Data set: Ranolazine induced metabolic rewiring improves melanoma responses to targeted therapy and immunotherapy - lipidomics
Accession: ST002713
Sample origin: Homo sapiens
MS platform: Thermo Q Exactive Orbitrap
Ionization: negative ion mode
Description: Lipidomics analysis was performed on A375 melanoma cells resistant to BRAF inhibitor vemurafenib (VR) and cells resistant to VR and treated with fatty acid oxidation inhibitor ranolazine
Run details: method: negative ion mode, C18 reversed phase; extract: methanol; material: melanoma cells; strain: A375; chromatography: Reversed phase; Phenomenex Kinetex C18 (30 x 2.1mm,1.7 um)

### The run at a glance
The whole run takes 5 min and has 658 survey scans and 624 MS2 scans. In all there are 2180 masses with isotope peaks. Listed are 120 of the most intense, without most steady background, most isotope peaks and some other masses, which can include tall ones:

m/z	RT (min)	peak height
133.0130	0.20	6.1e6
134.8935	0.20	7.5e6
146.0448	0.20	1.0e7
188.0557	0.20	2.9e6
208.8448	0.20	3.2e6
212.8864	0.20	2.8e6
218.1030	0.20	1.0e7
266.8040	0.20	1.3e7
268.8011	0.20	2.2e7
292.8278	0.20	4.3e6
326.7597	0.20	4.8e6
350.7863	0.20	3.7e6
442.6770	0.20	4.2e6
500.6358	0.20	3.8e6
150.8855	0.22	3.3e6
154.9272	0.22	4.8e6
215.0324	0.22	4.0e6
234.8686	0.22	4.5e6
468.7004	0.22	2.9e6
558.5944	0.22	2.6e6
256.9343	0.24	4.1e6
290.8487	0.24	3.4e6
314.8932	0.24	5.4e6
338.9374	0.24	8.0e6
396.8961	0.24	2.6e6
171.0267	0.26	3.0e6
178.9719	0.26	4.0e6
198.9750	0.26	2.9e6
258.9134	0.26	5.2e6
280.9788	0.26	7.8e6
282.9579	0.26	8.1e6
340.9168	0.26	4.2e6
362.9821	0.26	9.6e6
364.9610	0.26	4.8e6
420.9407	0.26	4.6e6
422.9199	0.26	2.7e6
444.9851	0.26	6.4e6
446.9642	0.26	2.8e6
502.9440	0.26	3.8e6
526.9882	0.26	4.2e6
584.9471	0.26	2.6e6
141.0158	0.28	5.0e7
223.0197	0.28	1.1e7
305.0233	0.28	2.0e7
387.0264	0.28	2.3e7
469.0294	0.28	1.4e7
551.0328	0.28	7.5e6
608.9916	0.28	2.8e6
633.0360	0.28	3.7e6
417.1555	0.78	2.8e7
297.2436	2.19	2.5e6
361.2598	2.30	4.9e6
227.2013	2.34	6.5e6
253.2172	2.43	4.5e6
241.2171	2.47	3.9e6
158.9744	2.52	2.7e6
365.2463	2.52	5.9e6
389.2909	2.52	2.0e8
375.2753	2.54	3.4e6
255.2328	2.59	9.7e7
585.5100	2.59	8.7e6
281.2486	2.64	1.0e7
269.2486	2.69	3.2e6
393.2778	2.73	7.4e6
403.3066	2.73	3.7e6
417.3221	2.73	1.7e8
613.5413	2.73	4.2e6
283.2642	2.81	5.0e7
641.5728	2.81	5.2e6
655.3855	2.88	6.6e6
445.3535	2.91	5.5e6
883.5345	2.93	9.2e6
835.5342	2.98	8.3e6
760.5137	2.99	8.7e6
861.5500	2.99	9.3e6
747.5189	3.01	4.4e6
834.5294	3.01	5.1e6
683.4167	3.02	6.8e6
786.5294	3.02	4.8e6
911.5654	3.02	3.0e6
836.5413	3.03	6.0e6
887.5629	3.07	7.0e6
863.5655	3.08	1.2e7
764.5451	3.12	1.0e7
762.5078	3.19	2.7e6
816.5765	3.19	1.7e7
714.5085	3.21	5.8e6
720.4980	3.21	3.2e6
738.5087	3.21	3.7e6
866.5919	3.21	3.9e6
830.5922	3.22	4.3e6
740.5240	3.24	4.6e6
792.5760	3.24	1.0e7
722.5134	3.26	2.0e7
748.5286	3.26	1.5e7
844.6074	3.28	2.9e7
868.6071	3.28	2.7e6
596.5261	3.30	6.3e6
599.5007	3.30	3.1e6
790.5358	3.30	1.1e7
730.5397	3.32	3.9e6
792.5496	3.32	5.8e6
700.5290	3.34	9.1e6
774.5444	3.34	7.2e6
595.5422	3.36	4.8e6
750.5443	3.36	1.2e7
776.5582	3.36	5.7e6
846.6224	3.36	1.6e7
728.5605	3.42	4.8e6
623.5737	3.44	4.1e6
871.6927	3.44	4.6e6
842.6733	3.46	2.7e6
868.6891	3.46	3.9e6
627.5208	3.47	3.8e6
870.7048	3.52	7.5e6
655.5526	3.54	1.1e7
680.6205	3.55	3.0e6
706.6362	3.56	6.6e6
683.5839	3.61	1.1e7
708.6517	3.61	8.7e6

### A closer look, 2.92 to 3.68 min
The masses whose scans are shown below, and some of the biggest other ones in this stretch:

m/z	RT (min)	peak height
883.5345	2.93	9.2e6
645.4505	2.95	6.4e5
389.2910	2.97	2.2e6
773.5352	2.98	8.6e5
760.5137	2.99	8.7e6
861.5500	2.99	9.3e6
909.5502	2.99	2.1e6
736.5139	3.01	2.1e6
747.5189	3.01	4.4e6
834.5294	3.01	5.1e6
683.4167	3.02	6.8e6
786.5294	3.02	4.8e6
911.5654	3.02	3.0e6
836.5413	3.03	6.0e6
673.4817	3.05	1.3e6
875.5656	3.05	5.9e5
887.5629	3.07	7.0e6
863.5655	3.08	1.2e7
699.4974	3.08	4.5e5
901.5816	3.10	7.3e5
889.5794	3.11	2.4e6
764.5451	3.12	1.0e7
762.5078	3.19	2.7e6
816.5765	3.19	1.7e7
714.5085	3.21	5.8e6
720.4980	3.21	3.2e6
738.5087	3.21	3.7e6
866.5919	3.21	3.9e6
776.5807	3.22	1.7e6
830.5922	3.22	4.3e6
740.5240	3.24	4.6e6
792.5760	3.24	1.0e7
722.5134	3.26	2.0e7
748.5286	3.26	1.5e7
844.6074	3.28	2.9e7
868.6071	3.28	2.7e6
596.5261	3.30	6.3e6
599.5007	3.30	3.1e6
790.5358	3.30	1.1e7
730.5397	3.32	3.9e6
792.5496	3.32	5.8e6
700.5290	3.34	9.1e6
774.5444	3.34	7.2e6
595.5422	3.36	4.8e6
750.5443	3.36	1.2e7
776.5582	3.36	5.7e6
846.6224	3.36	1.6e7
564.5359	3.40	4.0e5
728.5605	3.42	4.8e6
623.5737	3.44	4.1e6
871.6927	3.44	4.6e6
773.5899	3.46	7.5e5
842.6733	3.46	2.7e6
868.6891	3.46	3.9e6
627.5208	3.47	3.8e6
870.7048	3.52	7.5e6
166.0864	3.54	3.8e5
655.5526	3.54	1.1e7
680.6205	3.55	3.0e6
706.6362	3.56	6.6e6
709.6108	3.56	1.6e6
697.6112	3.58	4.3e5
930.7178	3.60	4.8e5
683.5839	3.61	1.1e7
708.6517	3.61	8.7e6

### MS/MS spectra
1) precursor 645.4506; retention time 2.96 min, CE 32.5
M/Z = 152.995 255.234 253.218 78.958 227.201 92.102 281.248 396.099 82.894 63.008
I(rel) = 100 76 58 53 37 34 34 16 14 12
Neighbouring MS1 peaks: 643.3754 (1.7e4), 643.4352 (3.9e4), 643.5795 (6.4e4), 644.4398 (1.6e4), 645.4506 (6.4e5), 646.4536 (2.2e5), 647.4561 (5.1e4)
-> Lipid: PA 32:1 (C35H67O8P, [M-H]-).
Annotated peaks: 63.008 CH3O3-; 152.995 C3H6O5P-; 227.201 C14H27O2-; 253.218 C16H29O2-; 281.248 C18H33O2-

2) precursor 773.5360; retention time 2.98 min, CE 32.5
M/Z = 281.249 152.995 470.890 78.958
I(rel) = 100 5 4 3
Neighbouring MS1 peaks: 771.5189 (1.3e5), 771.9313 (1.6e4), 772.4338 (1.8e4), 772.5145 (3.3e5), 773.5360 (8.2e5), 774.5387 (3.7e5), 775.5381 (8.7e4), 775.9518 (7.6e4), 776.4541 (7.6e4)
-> C42H78O10P-; most likely C42H79O10P as [M-H]-. No structure assigned. Confidence 0.95. Likely class: Glycerophospholipids.
Annotated peaks: 152.995 C3H6O5P-; 281.249 C18H33O2-

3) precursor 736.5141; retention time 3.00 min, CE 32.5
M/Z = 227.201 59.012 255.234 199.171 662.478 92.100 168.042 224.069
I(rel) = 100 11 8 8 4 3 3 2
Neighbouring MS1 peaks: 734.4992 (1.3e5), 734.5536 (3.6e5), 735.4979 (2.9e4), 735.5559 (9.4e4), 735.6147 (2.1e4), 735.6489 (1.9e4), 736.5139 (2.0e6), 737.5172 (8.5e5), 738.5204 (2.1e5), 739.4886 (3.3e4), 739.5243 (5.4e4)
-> PC 14:0_14:0, C36H72NO8P, [M+CH3COO]-; phosphatidylcholine by its class-specific fragments.
Annotated peaks: 199.171 C12H23O2-; 227.201 C14H27O2-

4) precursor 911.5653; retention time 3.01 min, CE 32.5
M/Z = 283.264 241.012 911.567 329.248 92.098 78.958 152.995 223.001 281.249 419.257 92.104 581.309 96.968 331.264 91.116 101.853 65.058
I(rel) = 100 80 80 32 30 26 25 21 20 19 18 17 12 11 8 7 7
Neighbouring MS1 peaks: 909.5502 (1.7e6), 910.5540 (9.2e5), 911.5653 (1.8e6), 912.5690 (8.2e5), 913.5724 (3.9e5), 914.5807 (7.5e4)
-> Lipid: PI 40:5 (C49H85O13P, [M-H]-).
Annotated peaks: 152.995 C3H6O5P-; 223.001 C6H8O7P-; 241.012 C6H10O8P-; 281.249 C18H33O2-; 283.264 C18H35O2-; 329.248 C22H33O2-; 331.264 C22H35O2-; 419.257 C21H40O6P-; 581.309 C27H50O11P-; 911.567 precursor

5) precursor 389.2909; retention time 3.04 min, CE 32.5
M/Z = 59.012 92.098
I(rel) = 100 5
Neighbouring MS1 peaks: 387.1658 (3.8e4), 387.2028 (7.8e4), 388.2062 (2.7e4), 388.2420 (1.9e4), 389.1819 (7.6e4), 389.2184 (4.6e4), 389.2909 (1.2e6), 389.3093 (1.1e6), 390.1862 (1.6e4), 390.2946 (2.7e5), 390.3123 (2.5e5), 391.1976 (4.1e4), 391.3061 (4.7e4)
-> Best ion formula, uncertain: C21H41O6-. The spectrum may be mixed.

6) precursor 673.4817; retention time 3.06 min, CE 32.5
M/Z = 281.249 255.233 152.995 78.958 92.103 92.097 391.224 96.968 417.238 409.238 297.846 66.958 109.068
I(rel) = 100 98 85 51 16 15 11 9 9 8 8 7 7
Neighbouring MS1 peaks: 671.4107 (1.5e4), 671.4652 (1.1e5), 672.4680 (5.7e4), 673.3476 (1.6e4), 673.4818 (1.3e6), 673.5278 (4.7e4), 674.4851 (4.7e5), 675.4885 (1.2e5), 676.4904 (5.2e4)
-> [M-H]- of PA 16:0_18:1, C37H71O8P (rule-based lipid annotation).
Annotated peaks: 152.995 C3H6O5P-; 255.233 C16H31O2-; 391.224 C19H36O6P-

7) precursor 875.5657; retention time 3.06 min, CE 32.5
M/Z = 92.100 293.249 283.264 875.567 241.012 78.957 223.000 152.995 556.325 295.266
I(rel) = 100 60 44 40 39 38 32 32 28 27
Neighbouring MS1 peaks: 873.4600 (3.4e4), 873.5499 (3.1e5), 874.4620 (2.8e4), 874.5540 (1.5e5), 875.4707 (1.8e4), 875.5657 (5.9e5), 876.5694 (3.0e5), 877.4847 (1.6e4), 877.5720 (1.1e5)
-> [M-H]- of PI 18:0_19:2, C46H85O13P (rule-based lipid annotation).
Annotated peaks: 223.000 C6H8O7P-; 241.012 C6H10O8P-; 283.264 C18H35O2-; 556.325 C29H48O10-•; 875.567 precursor

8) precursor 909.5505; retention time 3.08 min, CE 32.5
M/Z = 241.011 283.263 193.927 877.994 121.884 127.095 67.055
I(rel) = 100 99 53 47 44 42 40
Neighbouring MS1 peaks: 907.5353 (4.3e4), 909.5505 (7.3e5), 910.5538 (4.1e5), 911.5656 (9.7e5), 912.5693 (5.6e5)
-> Likely the lipid PI 40:6 (C49H83O13P, [M-H]-). Confidence 0.81.
Annotated peaks: 67.055 C5H7-; 241.011 C6H10O8P-; 283.263 C18H35O2-

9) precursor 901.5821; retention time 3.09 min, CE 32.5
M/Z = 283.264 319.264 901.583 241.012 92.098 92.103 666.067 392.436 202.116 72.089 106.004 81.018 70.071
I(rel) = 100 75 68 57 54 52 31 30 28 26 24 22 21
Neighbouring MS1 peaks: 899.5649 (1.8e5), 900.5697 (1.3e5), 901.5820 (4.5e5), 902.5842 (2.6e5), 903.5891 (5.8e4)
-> Lipid: PI 18:0_21:3 (C48H87O13P, [M-H]-).
Annotated peaks: 241.012 C6H10O8P-; 283.264 C18H35O2-; 319.264 C21H35O2-; 901.583 precursor

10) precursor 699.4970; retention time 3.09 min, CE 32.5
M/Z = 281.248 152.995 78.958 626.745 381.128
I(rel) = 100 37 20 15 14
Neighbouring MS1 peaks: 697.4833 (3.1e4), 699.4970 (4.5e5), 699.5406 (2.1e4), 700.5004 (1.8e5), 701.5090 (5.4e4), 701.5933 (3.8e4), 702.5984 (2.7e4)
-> Fragments are those of a phosphatidic acid. Mass fits PA 18:1_18:1, C39H73O8P, as [M-H]-. Chain lengths come from the fragments; sn-positions and double-bond positions are open.
Annotated peaks: 152.995 C3H6O5P-; 281.248 C18H33O2-

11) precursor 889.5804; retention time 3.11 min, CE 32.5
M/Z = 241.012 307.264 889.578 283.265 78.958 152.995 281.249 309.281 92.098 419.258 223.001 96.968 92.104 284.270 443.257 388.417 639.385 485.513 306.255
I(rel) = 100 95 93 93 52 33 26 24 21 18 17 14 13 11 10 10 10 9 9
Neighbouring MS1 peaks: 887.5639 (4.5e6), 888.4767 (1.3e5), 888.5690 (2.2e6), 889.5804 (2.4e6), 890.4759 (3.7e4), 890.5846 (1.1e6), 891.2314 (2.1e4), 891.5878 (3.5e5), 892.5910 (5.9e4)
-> Level 3: PI 18:0_20:2 | C47H87O13P | [M-H]-. Double-bond positions are not determined.
Annotated peaks: 152.995 C3H6O5P-; 223.001 C6H8O7P-; 241.012 C6H10O8P-; 281.249 C18H33O2-; 283.265 C18H35O2-; 307.264 C20H35O2-; 419.258 C28H35O3-; 639.385 C31H60O11P-; 889.578 precursor

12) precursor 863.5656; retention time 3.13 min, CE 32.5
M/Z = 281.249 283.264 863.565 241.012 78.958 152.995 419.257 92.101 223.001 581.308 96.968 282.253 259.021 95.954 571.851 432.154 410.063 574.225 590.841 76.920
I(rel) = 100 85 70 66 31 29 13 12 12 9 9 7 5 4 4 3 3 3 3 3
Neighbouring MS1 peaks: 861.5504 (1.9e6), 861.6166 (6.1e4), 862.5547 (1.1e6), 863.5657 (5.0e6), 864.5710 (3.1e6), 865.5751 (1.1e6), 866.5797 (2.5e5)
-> Level 3: PI 18:0_18:1 | C45H85O13P | [M-H]-. Double-bond positions are not determined.
Annotated peaks: 152.995 C3H6O5P-; 223.001 C6H8O7P-; 241.012 C6H10O8P-; 281.249 C18H33O2-; 283.264 C18H35O2-; 419.257 C21H40O6P-; 581.308 C27H50O11P-; 863.565 precursor

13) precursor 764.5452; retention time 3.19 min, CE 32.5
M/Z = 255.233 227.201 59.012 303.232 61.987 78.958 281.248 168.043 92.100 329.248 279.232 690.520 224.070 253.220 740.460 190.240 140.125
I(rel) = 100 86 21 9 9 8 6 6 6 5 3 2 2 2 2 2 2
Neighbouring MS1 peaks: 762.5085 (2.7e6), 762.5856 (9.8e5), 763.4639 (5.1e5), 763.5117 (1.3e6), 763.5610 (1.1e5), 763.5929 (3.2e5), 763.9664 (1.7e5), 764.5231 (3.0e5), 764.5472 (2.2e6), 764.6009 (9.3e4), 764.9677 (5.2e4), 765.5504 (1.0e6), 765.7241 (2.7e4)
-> Lipid PC 30:0 (C38H76NO8P, [M+CH3COO]-); chains and positions are not fixed. Confidence 0.93.
Annotated peaks: 168.043 C4H11NO4P-; 227.201 C14H27O2-; 255.233 C16H31O2-; 281.248 C18H33O2-; 303.232 C20H31O2-; 329.248 C22H33O2-

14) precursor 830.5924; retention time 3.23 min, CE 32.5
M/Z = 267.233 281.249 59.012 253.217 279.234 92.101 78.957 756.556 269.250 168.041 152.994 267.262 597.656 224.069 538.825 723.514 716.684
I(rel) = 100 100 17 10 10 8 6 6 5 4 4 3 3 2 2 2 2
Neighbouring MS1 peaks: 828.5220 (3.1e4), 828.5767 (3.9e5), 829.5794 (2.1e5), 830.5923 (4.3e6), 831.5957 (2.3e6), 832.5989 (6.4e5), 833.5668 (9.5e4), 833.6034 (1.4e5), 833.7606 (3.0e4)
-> [M+CH3COO]- of PC 17:1_18:1, C43H82NO8P (rule-based lipid annotation). Chain lengths come from the fragments; sn-positions and double-bond positions are open.
Annotated peaks: 253.217 C16H29O2-; 267.233 C17H31O2-; 281.249 C18H33O2-; 756.556 C42H79NO8P- (loss of C3H6O2)

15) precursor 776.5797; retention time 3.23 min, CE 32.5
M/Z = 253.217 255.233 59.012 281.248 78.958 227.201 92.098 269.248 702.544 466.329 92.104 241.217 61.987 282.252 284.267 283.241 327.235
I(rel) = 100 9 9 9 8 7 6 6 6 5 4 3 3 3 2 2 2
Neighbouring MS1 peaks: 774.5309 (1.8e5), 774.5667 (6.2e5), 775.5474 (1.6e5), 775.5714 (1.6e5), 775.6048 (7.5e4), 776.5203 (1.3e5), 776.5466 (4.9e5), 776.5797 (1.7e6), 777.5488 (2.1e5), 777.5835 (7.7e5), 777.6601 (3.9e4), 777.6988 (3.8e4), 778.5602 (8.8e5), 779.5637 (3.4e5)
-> Composition C42H83NO9P-; not identified further. Confidence 0.99. Likely class: Glycerophospholipids.
Annotated peaks: 227.201 C14H27O2-; 253.217 C16H29O2-; 255.233 C16H31O2-; 269.248 C17H33O2-; 281.248 C18H33O2-; 466.329 C23H49NO6P-; 702.544 C39H77NO7P- (loss of C3H6O2)

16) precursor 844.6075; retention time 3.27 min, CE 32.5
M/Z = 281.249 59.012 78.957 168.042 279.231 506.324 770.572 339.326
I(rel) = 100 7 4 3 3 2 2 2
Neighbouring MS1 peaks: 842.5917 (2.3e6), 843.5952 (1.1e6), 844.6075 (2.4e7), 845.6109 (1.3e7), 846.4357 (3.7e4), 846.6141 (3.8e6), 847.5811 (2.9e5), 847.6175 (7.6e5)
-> C46H87NO10P-; most likely C44H84NO8P as [M+CH3COO]-. No structure assigned. Confidence 0.93. Likely class: Glycerophospholipids.
Annotated peaks: 281.249 C18H33O2-

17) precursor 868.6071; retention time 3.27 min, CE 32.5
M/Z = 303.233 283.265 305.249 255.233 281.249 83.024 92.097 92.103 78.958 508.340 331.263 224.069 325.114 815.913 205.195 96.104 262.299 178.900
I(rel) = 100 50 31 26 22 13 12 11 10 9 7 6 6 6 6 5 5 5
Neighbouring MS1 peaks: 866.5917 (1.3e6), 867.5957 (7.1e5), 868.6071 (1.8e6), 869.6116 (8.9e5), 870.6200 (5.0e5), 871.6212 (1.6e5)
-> Composition C48H87NO10P-; not identified further. Confidence 0.99. Likely class: Glycerophospholipids.
Annotated peaks: 224.069 C7H15NO5P-; 255.233 C16H31O2-; 281.249 C18H33O2-; 283.265 C18H35O2-; 303.233 C20H31O2-; 305.249 C20H33O2-; 331.263 C22H35O2-; 508.340 C25H51NO7P-

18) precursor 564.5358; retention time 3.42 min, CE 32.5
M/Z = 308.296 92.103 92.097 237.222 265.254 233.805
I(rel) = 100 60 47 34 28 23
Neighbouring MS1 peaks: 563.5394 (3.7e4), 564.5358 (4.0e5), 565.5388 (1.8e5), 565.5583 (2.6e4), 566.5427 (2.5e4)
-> Likely the lipid Cer 36:1;O2 (C36H71NO3, [M-H]-). Confidence 0.73.
Annotated peaks: 237.222 C16H29O-; 265.254 C18H33O-; 308.296 C20H38NO-

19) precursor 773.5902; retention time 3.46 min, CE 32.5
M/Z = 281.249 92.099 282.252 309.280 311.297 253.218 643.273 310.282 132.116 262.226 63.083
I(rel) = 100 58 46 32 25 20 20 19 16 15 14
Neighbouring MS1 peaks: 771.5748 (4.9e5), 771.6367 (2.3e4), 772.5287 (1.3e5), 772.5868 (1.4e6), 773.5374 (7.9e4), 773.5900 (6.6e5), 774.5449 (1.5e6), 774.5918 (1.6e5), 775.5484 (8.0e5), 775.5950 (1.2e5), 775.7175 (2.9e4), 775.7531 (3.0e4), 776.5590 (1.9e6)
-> Composition C43H83NO8P-; not identified further. The selected precursor is its M+1 isotope peak.

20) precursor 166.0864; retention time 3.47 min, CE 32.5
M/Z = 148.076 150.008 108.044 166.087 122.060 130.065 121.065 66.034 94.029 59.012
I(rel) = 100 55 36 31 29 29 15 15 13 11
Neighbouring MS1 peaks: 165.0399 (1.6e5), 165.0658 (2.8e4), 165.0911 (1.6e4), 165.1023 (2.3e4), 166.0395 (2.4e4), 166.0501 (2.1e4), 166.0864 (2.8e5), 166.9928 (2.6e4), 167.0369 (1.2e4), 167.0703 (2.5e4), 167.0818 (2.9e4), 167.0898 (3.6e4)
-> Mass differences fit H2O to 148.076, 2 H2O to 130.065, CH3NO to 121.065. No formula scored well. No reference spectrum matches.

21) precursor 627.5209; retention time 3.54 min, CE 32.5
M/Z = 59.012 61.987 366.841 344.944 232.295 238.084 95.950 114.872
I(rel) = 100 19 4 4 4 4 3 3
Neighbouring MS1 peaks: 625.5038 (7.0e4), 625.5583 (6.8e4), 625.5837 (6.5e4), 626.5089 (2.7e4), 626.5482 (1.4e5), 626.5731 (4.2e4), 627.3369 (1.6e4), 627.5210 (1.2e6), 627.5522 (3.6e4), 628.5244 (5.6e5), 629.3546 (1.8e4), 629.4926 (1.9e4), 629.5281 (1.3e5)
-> Best ion formula, uncertain: C37H71O7-.

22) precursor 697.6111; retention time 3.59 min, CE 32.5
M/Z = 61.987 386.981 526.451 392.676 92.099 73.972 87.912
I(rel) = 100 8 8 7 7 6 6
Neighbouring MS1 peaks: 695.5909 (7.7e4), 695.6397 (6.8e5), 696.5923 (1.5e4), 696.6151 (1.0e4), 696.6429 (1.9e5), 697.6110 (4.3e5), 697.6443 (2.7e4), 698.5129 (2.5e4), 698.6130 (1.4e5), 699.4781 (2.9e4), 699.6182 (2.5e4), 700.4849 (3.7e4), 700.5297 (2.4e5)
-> Likely inorganic or metal-containing ion. Confidence 0.65.

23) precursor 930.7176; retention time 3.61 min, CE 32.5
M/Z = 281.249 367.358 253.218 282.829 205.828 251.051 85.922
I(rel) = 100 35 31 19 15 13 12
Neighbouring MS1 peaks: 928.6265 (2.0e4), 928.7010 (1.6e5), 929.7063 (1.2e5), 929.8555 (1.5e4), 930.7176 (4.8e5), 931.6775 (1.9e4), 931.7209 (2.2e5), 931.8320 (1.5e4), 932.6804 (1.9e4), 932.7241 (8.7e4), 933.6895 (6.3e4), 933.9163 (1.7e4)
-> Best ion formula, uncertain: C52H101NO10P-. Confidence 0.87. Likely class: Glycerophospholipids.
Annotated peaks: 253.218 C16H29O2-; 281.249 C18H33O2-; 367.358 C24H47O2-

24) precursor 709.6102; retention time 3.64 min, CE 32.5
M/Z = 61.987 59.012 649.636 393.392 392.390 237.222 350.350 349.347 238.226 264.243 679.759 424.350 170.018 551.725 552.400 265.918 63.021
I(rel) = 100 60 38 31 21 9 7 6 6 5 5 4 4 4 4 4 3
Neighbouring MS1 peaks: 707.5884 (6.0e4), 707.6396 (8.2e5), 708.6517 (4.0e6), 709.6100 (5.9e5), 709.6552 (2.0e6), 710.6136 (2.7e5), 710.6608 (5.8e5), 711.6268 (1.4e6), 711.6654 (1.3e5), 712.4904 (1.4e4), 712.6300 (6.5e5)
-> Best ion formula, uncertain: C42H81N2O6-. The spectrum may be mixed.

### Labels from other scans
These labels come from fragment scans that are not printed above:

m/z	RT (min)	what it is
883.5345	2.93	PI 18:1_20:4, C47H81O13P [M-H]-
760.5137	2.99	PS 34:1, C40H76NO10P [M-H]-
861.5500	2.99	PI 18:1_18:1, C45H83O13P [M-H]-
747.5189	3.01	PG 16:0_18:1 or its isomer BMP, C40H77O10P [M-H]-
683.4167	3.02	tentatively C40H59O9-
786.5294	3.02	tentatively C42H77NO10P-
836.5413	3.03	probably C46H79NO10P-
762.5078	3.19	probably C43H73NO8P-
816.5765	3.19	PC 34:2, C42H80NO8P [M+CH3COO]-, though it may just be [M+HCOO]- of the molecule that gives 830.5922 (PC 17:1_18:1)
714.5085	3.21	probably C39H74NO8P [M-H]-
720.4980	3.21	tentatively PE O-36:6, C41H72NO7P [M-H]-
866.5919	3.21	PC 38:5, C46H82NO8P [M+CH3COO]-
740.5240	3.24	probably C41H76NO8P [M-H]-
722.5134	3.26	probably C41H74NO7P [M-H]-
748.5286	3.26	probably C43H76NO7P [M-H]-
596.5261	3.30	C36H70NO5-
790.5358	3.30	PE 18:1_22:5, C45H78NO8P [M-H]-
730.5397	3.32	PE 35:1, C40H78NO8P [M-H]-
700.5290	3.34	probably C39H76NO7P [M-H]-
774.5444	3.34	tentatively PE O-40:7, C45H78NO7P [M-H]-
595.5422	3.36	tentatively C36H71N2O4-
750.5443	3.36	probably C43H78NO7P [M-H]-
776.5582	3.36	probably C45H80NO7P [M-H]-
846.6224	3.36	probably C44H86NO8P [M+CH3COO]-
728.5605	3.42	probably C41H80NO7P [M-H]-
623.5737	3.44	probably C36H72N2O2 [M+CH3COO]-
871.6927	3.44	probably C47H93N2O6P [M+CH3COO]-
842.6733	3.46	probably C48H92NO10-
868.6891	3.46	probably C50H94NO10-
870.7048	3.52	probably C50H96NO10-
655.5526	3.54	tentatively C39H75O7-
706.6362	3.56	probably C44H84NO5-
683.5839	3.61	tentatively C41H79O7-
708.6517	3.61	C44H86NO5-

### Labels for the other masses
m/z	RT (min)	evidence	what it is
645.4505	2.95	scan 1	PA 32:1, C35H67O8P [M-H]-
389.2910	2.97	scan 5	tentatively C21H41O6- (the spectrum may be mixed)
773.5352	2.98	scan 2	probably C42H79O10P [M-H]-
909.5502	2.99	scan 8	likely PI 40:6, C49H83O13P [M-H]-
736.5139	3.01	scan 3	PC 14:0_14:0, C36H72NO8P [M+CH3COO]-
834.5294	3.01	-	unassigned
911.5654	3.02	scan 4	PI 40:5, C49H85O13P [M-H]-
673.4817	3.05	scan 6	PA 16:0_18:1, C37H71O8P [M-H]-
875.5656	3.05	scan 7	PI 18:0_19:2, C46H85O13P [M-H]-
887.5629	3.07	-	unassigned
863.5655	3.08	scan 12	PI 18:0_18:1, C45H85O13P [M-H]-
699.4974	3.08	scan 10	PA 18:1_18:1, C39H73O8P [M-H]-
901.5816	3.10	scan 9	PI 18:0_21:3, C48H87O13P [M-H]-
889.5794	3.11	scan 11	PI 18:0_20:2, C47H87O13P [M-H]-
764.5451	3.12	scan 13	PC 30:0, C38H76NO8P [M+CH3COO]-
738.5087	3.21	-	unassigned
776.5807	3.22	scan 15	C42H83NO9P-
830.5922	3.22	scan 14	PC 17:1_18:1, C43H82NO8P [M+CH3COO]-
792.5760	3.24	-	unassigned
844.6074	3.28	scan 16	probably C44H84NO8P [M+CH3COO]-
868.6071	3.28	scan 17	C48H87NO10P-
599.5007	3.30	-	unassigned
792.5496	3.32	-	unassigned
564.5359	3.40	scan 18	likely Cer 36:1;O2, C36H71NO3 [M-H]-
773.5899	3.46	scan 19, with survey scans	probably an isotope peak of 772.5865
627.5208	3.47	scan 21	tentatively C37H71O7-
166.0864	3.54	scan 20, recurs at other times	unassigned (perhaps background, or a peak's tail)
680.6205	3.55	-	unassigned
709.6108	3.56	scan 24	tentatively C42H81N2O6- (the spectrum may be mixed)
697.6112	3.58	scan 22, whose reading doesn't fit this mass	unassigned
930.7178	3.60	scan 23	tentatively C52H101NO10P-